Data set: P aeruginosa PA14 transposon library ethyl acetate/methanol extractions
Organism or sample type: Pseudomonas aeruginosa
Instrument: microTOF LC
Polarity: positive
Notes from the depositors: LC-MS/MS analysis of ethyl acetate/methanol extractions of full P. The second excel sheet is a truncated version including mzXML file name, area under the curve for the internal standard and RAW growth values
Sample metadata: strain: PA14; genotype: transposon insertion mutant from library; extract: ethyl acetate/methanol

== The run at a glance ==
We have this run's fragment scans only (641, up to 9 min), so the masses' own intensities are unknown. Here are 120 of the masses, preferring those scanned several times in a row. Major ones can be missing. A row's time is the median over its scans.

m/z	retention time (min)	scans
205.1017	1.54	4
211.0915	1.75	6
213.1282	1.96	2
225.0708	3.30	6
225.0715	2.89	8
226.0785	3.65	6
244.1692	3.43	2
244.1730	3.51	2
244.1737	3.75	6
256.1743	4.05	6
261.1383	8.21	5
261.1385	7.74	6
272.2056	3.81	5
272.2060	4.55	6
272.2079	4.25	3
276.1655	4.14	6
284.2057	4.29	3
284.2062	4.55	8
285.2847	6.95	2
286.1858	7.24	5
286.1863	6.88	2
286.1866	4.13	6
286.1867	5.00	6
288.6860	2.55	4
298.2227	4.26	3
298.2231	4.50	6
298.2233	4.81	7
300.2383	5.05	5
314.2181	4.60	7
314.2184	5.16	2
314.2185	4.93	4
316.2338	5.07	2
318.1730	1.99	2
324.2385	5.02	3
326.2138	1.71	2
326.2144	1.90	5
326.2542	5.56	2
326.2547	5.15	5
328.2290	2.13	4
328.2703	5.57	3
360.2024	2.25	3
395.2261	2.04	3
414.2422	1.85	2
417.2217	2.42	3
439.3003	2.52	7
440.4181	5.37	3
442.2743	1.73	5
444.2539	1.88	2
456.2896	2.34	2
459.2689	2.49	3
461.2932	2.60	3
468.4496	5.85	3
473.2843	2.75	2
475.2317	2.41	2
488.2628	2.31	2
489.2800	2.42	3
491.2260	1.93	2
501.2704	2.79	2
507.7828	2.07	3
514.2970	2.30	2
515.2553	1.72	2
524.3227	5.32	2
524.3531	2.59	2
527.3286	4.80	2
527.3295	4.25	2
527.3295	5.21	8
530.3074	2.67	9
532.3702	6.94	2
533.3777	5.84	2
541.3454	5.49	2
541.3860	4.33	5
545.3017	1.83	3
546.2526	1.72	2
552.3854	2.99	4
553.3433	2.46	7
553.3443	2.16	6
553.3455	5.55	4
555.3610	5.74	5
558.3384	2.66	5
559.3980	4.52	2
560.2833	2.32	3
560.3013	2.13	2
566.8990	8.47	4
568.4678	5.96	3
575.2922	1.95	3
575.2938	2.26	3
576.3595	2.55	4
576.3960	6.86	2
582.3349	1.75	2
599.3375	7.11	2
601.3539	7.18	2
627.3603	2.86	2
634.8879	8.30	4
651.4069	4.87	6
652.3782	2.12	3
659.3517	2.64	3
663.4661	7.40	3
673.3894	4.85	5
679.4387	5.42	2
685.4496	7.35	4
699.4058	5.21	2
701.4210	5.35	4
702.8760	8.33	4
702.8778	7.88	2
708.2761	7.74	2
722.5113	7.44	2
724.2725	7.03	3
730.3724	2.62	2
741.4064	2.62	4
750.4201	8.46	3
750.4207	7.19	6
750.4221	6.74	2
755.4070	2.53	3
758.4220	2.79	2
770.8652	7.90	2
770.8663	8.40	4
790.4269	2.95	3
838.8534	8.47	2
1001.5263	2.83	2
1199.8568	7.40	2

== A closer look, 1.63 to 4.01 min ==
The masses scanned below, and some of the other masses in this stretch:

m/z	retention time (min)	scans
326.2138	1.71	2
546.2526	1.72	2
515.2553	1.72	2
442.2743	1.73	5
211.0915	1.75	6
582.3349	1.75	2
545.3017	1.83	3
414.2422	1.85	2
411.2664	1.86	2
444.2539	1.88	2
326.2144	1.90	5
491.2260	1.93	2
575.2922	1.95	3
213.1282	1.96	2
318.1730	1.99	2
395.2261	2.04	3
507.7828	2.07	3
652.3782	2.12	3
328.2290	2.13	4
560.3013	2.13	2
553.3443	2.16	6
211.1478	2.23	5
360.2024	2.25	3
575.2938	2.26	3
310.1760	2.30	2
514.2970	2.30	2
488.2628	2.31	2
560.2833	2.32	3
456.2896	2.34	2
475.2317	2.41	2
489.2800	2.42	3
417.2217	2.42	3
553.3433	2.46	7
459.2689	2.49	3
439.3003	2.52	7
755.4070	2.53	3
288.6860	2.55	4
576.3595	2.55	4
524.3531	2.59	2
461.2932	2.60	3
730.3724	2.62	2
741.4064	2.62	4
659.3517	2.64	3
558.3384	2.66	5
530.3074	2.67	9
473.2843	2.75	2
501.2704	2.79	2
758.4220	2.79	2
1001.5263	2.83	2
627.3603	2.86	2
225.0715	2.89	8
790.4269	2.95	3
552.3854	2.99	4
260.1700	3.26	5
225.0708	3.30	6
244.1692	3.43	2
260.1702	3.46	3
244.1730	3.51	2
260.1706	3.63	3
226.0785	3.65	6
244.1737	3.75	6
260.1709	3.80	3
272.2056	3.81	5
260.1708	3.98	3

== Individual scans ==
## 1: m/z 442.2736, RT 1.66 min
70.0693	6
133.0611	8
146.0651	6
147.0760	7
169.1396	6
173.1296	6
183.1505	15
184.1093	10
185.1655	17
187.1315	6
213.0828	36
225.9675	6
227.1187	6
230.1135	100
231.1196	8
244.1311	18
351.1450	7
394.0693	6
Tentative composition C25H36N3O4+. The call may need more than this one scan. (p = 0.53).
Fragment ions:
- 230.1135: C9H16N3O4+
- 227.1187: C14H15N2O+
- 185.1655: C10H21N2O+
- 183.1505: C10H19N2O+
- 173.1296: C8H17N2O2+
- 147.0760: C5H11N2O3+
- 133.0611: C4H9N2O3+

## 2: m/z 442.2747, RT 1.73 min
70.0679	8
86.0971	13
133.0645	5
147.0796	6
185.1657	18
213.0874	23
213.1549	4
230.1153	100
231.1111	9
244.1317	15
Tentative composition C25H36N3O4+. The call may need more than this one scan. (p = 0.64).
Fragment ions:
- 231.1111: C13H15N2O2+
- 213.0874: C9H13N2O4+
- 185.1657: C10H21N2O+
- 147.0796: C10H11O+
- 133.0645: C9H9O+
- 86.0971: C5H12N+

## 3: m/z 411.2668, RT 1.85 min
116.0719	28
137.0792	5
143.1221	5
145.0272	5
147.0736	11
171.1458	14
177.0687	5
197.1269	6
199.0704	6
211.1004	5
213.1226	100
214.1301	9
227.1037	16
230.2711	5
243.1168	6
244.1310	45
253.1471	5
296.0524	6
Tentatively CC(C)C(N)C(=O)NC(C(=O)N1CCCC1C(=O)N1CCCC1C(=O)O)C(C)C or a related isomer (C20H34N4O5, [M+H]+). (p = 0.66).
Fragment ions:
- 244.1310: C10H18N3O4+
- 227.1037: C10H15N2O4+
- 213.1226: C10H17N2O3+
- 199.0704: C8H11N2O4+
- 197.1269: C10H17N2O2+
- 177.0687: C14H9+
- 116.0719: C5H10NO2+

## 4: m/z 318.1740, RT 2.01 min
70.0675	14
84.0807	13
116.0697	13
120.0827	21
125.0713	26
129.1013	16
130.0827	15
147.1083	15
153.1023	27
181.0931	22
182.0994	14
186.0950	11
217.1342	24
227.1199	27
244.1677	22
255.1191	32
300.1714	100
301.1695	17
Tentative composition C18H24NO4+. A better scan would help confirm this. Some main peaks are unassigned, so the spectrum may be mixed.

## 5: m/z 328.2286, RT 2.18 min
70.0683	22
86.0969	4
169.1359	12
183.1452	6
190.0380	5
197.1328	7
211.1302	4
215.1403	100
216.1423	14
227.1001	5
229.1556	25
Tentative composition C21H30NO2+. The call may need more than this one scan. Some main peaks are unassigned, so the spectrum may be mixed.

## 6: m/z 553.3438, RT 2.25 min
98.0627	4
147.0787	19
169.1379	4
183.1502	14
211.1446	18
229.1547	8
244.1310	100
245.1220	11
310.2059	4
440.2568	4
Tentatively CC(C)CC(N)C(=O)N1CCCC1C(=O)NC(C(=O)N1CCCC1C(=O)NC(CCC(N)=O)C(=O)O)C(C)C or a related isomer (C26H44N6O7, [M+H]+). (p = 0.51).
Fragment ions:
- 440.2568: C25H34N3O4+
- 310.2059: C11H28N5O5+
- 229.1547: C11H21N2O3+
- 211.1446: C11H19N2O2+
- 183.1502: C10H19N2O+

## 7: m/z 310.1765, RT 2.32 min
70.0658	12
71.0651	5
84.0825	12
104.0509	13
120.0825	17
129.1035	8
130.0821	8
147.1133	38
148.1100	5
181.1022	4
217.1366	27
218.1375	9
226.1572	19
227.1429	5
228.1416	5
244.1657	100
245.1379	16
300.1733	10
Tentative composition C15H24N3O4+. The call may need more than this one scan. (p = 0.53).
Fragment ions:
- 244.1657: C11H22N3O3+
- 226.1572: C11H20N3O2+
- 181.1022: C14H13+
- 147.1133: C6H15N2O2+
- 129.1035: C6H13N2O+
- 120.0825: C8H10N+
- 104.0509: C7H6N+
- 84.0825: C5H10N+
- 70.0658: C4H8N+
Chance of each structure for C15H23N3O4 [M+H]+:
- Pro-Pro-Pro, O=C(O)C1CCCN1C(=O)C1CCCN1C(=O)C1CCCN1 0.29
- none of these 0.71

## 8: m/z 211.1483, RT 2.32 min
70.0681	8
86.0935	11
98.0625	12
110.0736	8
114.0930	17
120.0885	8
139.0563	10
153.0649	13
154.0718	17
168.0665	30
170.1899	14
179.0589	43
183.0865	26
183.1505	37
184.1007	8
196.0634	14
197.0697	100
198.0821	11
Tentative composition C16H19+. May be an in-source fragment. Some main peaks are unassigned, so the spectrum may be mixed.

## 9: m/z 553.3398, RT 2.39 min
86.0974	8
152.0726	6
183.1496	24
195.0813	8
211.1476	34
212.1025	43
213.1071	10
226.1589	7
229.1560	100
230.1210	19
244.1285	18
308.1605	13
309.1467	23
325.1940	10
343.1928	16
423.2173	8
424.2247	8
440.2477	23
C26H45N6O7+; most likely C26H44N6O7 as [M+H]+. No structure assigned. A better scan would help confirm this. (p = 0.74).
Fragment ions:
- 440.2477: C20H34N5O6+
- 424.2247: C24H30N3O4+
- 325.1940: C13H29N2O7+
- 309.1467: C15H21N2O5+
- 308.1605: C15H22N3O4+
- 244.1285: C10H18N3O4+
- 226.1589: C16H20N+
- 212.1025: C9H14N3O3+
- 211.1476: C16H19+
- 183.1496: C10H19N2O+
- 86.0974: C5H12N+

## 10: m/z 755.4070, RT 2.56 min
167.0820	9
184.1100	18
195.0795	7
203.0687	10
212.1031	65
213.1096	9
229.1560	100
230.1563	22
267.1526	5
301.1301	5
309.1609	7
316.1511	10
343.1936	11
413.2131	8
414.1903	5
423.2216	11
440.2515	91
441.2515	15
C33H55N8O12+; most likely C33H54N8O12 as [M+H]+. No structure assigned. (p = 0.87).
Fragment ions:
- 230.1563: C15H20NO+
- 212.1031: C9H14N3O3+
- 195.0795: C14H11O+
- 167.0820: C8H11N2O2+

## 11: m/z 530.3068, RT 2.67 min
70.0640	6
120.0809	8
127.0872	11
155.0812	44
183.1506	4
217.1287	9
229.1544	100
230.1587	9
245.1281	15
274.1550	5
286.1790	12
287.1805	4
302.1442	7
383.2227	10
Tentatively CCC(C)C(NC(=O)C1CCCN1C(=O)CNC(=O)C1CCCN1C(=O)C(N)Cc1ccccc1)C(=O)O or a related isomer (C27H39N5O6, [M+H]+). (p = 0.52). Likely class: Polypeptides.
Fragment ions:
- 302.1442: C11H20N5O5+
- 274.1550: C15H20N3O2+
- 245.1281: C14H17N2O2+
- 229.1544: C11H21N2O3+
- 217.1287: C8H17N4O3+
- 183.1506: C10H19N2O+
- 155.0812: C7H11N2O2+
- 127.0872: C6H11N2O+
- 120.0809: C8H10N+
- 70.0640: C4H8N+
Chance of each structure for C27H39N5O6 [M+H]+:
- CCC(C)C(NC(=O)C1CCCN1C(=O)CNC(=O)C1CCCN1C(=O)C(N)Cc1ccccc1)C(=O)O 0.36
- CC(C)CC(NC(=O)C1CCCN1C(=O)CNC(=O)C1CCCN1C(=O)C(N)Cc1ccccc1)C(=O)O (in silico) 0.08
- CCC(C)C(NC(=O)C1CCCN1C(=O)C(Cc1ccccc1)NC(=O)C1CCCN1C(=O)CN)C(=O)O 0.04
- none of these 0.52

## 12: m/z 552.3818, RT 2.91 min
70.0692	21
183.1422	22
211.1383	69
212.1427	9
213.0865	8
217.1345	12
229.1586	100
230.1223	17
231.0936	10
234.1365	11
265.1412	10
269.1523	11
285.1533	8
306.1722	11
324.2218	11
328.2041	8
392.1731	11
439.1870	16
Tentative composition C28H50N5O6+. A better scan would help confirm this. (p = 0.68).
Fragment ions:
- 324.2218: C12H30N5O5+
- 306.1722: C17H24NO4+
- 285.1533: C12H21N4O4+
- 234.1365: C11H16N5O+
- 231.0936: C16H11N2+
- 230.1223: C8H16N5O3+
- 229.1586: C16H21O+
- 217.1345: C13H17N2O+
- 213.0865: C9H13N2O4+
- 211.1383: C6H19N4O4+

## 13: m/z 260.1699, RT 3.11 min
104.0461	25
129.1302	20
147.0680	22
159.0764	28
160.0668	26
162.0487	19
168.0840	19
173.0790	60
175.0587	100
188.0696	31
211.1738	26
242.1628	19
Probably not a sample metabolite as such: calcium adduct ion, CaC15H26N+. A better scan would help confirm this. (p = 0.64)

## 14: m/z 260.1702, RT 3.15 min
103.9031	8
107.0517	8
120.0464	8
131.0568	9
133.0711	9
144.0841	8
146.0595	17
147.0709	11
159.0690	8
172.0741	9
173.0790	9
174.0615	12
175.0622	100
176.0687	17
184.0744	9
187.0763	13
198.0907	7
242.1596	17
Probably not a sample metabolite as such: calcium adduct ion, CaC15H26N+. A better scan would help confirm this. (p = 0.63)

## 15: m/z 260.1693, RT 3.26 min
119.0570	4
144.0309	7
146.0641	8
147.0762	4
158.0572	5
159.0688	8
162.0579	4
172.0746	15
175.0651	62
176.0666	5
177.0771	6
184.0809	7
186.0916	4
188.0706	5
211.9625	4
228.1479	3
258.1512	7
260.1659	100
Probably not a sample metabolite as such: calcium adduct ion, CaC15H26N+. (p = 0.53)

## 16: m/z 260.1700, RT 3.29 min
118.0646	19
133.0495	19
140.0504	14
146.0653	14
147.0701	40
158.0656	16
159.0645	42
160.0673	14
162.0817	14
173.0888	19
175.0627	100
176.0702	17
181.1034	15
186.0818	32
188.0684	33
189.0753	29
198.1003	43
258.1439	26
Probably not a sample metabolite as such: calcium adduct ion, CaC15H26N+. A better scan would help confirm this. (p = 0.68)

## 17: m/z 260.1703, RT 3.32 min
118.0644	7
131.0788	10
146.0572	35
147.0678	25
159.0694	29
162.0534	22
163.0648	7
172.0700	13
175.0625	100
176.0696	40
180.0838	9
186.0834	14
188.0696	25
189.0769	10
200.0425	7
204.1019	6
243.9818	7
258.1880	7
Probably not a sample metabolite as such: calcium adduct ion, CaC15H26N+. A better scan would help confirm this. (p = 0.68)

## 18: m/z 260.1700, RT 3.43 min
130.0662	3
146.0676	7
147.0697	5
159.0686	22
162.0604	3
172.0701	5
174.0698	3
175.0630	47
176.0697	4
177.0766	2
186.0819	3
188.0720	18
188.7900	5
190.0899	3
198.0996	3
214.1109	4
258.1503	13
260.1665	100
Probably not a sample metabolite as such: calcium adduct ion, CaC15H26N+. (p = 0.74)

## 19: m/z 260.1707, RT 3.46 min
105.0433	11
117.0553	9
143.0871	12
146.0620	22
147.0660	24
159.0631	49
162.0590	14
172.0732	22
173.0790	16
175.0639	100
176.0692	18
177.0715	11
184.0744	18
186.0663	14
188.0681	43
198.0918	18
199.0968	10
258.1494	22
Probably not a sample metabolite as such: calcium adduct ion, CaC15H26N+. A better scan would help confirm this. (p = 0.72)

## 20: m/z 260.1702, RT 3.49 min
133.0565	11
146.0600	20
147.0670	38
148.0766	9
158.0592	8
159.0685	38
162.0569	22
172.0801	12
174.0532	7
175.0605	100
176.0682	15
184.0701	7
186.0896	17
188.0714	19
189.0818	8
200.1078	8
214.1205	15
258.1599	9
Probably not a sample metabolite as such: calcium adduct ion, CaC15H26N+. (p = 0.70)

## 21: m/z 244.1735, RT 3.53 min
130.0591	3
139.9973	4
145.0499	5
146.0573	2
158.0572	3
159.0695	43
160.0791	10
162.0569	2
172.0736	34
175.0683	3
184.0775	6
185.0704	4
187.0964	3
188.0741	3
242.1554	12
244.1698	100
C16H21NO, seen as [M+H]+; assigned to HHQ, CCCCCCCc1cc(=O)c2ccccc2[nH]1.

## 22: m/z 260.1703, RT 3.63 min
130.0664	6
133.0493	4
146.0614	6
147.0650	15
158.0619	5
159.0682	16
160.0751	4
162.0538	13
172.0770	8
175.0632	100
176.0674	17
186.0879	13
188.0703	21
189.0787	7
Probably not a sample metabolite as such: calcium adduct ion, CaC15H26N+. A better scan would help confirm this. (p = 0.72)

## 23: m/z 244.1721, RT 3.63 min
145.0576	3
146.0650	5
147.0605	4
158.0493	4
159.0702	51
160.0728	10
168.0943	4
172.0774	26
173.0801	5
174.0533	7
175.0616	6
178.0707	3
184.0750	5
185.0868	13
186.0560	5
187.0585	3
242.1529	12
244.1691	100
Tentative composition C16H22NO+. A better scan would help confirm this.

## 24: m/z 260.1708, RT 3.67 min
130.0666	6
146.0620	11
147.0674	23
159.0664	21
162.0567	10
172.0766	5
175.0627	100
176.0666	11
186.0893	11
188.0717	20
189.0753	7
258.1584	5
Probably not a sample metabolite as such: calcium adduct ion, CaC15H26N+. A better scan would help confirm this. (p = 0.68)

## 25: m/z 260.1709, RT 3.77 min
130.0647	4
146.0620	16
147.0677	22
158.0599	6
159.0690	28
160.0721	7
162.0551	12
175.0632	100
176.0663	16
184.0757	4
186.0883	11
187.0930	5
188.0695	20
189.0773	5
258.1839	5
Probably not a sample metabolite as such: calcium adduct ion, CaC15H26N+. A better scan would help confirm this. (p = 0.54)

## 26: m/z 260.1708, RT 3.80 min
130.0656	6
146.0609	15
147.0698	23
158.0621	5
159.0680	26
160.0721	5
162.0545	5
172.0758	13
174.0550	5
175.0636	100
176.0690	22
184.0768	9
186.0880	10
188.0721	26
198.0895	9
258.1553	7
Probably not a sample metabolite as such: calcium adduct ion, CaC15H26N+. A better scan would help confirm this. (p = 0.73)

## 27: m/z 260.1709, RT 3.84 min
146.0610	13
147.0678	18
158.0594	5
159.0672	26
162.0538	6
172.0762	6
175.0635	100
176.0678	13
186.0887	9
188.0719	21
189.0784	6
Probably not a sample metabolite as such: calcium adduct ion, CaC15H26N+. A better scan would help confirm this. (p = 0.75)

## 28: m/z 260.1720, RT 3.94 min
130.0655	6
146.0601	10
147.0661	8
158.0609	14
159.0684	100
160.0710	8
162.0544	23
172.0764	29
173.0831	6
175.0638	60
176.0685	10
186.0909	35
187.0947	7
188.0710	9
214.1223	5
Probably not a sample metabolite as such: calcium adduct ion, CaC15H26N+. (p = 0.70)

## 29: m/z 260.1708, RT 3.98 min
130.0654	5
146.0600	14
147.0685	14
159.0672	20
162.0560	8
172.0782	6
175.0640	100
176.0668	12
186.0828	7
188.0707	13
Probably not a sample metabolite as such: calcium adduct ion, CaC15H26N+. A better scan would help confirm this. (p = 0.62)

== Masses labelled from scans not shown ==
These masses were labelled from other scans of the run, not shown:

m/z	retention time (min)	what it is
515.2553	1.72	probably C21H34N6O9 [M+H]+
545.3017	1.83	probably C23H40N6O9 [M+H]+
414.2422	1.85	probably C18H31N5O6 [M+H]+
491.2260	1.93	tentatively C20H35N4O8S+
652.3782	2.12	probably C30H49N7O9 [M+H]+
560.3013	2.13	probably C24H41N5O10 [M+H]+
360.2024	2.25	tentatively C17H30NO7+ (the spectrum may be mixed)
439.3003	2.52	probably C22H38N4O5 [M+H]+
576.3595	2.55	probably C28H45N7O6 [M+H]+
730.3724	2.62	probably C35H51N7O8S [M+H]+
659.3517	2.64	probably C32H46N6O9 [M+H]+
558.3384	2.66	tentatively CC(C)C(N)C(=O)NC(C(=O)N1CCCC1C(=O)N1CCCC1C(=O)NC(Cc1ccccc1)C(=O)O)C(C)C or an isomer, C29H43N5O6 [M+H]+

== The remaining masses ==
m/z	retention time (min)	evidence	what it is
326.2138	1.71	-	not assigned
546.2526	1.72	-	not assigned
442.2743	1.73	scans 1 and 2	tentatively C25H36N3O4+
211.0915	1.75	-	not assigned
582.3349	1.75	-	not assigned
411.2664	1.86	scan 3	tentatively CC(C)C(N)C(=O)NC(C(=O)N1CCCC1C(=O)N1CCCC1C(=O)O)C(C)C or an isomer, C20H34N4O5 [M+H]+
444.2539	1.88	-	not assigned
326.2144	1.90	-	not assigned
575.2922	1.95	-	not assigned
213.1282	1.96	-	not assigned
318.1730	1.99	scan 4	tentatively C18H24NO4+ (the spectrum may be mixed)
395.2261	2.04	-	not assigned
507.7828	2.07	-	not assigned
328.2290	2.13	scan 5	tentatively C21H30NO2+ (the spectrum may be mixed)
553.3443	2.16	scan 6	tentatively CC(C)CC(N)C(=O)N1CCCC1C(=O)NC(C(=O)N1CCCC1C(=O)NC(CCC(N)=O)C(=O)O)C(C)C or an isomer, C26H44N6O7 [M+H]+
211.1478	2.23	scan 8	tentatively C16H19+ (the spectrum may be mixed)
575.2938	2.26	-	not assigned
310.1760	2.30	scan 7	tentatively C15H24N3O4+
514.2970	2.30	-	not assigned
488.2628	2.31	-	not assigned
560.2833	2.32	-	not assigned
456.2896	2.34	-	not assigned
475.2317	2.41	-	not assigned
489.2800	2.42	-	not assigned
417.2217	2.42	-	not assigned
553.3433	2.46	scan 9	probably C26H44N6O7 [M+H]+
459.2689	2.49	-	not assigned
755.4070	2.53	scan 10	probably C33H54N8O12 [M+H]+
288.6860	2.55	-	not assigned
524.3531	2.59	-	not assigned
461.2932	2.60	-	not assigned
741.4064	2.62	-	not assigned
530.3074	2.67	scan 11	tentatively CCC(C)C(NC(=O)C1CCCN1C(=O)CNC(=O)C1CCCN1C(=O)C(N)Cc1ccccc1)C(=O)O or an isomer, C27H39N5O6 [M+H]+
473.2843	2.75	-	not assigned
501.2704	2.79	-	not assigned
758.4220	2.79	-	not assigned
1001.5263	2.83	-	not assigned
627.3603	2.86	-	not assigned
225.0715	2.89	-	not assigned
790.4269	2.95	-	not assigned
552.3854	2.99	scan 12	tentatively C28H50N5O6+
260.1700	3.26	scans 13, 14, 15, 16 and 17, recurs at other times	probably a calcium adduct ion (perhaps background, or a peak's tail)
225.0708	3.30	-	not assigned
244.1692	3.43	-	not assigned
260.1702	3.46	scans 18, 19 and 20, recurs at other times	probably a calcium adduct ion (perhaps background, or a peak's tail)
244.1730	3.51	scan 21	likely HHQ, C16H21NO [M+H]+
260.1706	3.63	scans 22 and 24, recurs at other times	probably a calcium adduct ion (perhaps background, or a peak's tail)
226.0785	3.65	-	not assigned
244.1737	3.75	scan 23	tentatively C16H22NO+
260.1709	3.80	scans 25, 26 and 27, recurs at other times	probably a calcium adduct ion (perhaps background, or a peak's tail)
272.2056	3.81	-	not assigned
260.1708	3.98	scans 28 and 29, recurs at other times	probably a calcium adduct ion (perhaps background, or a peak's tail)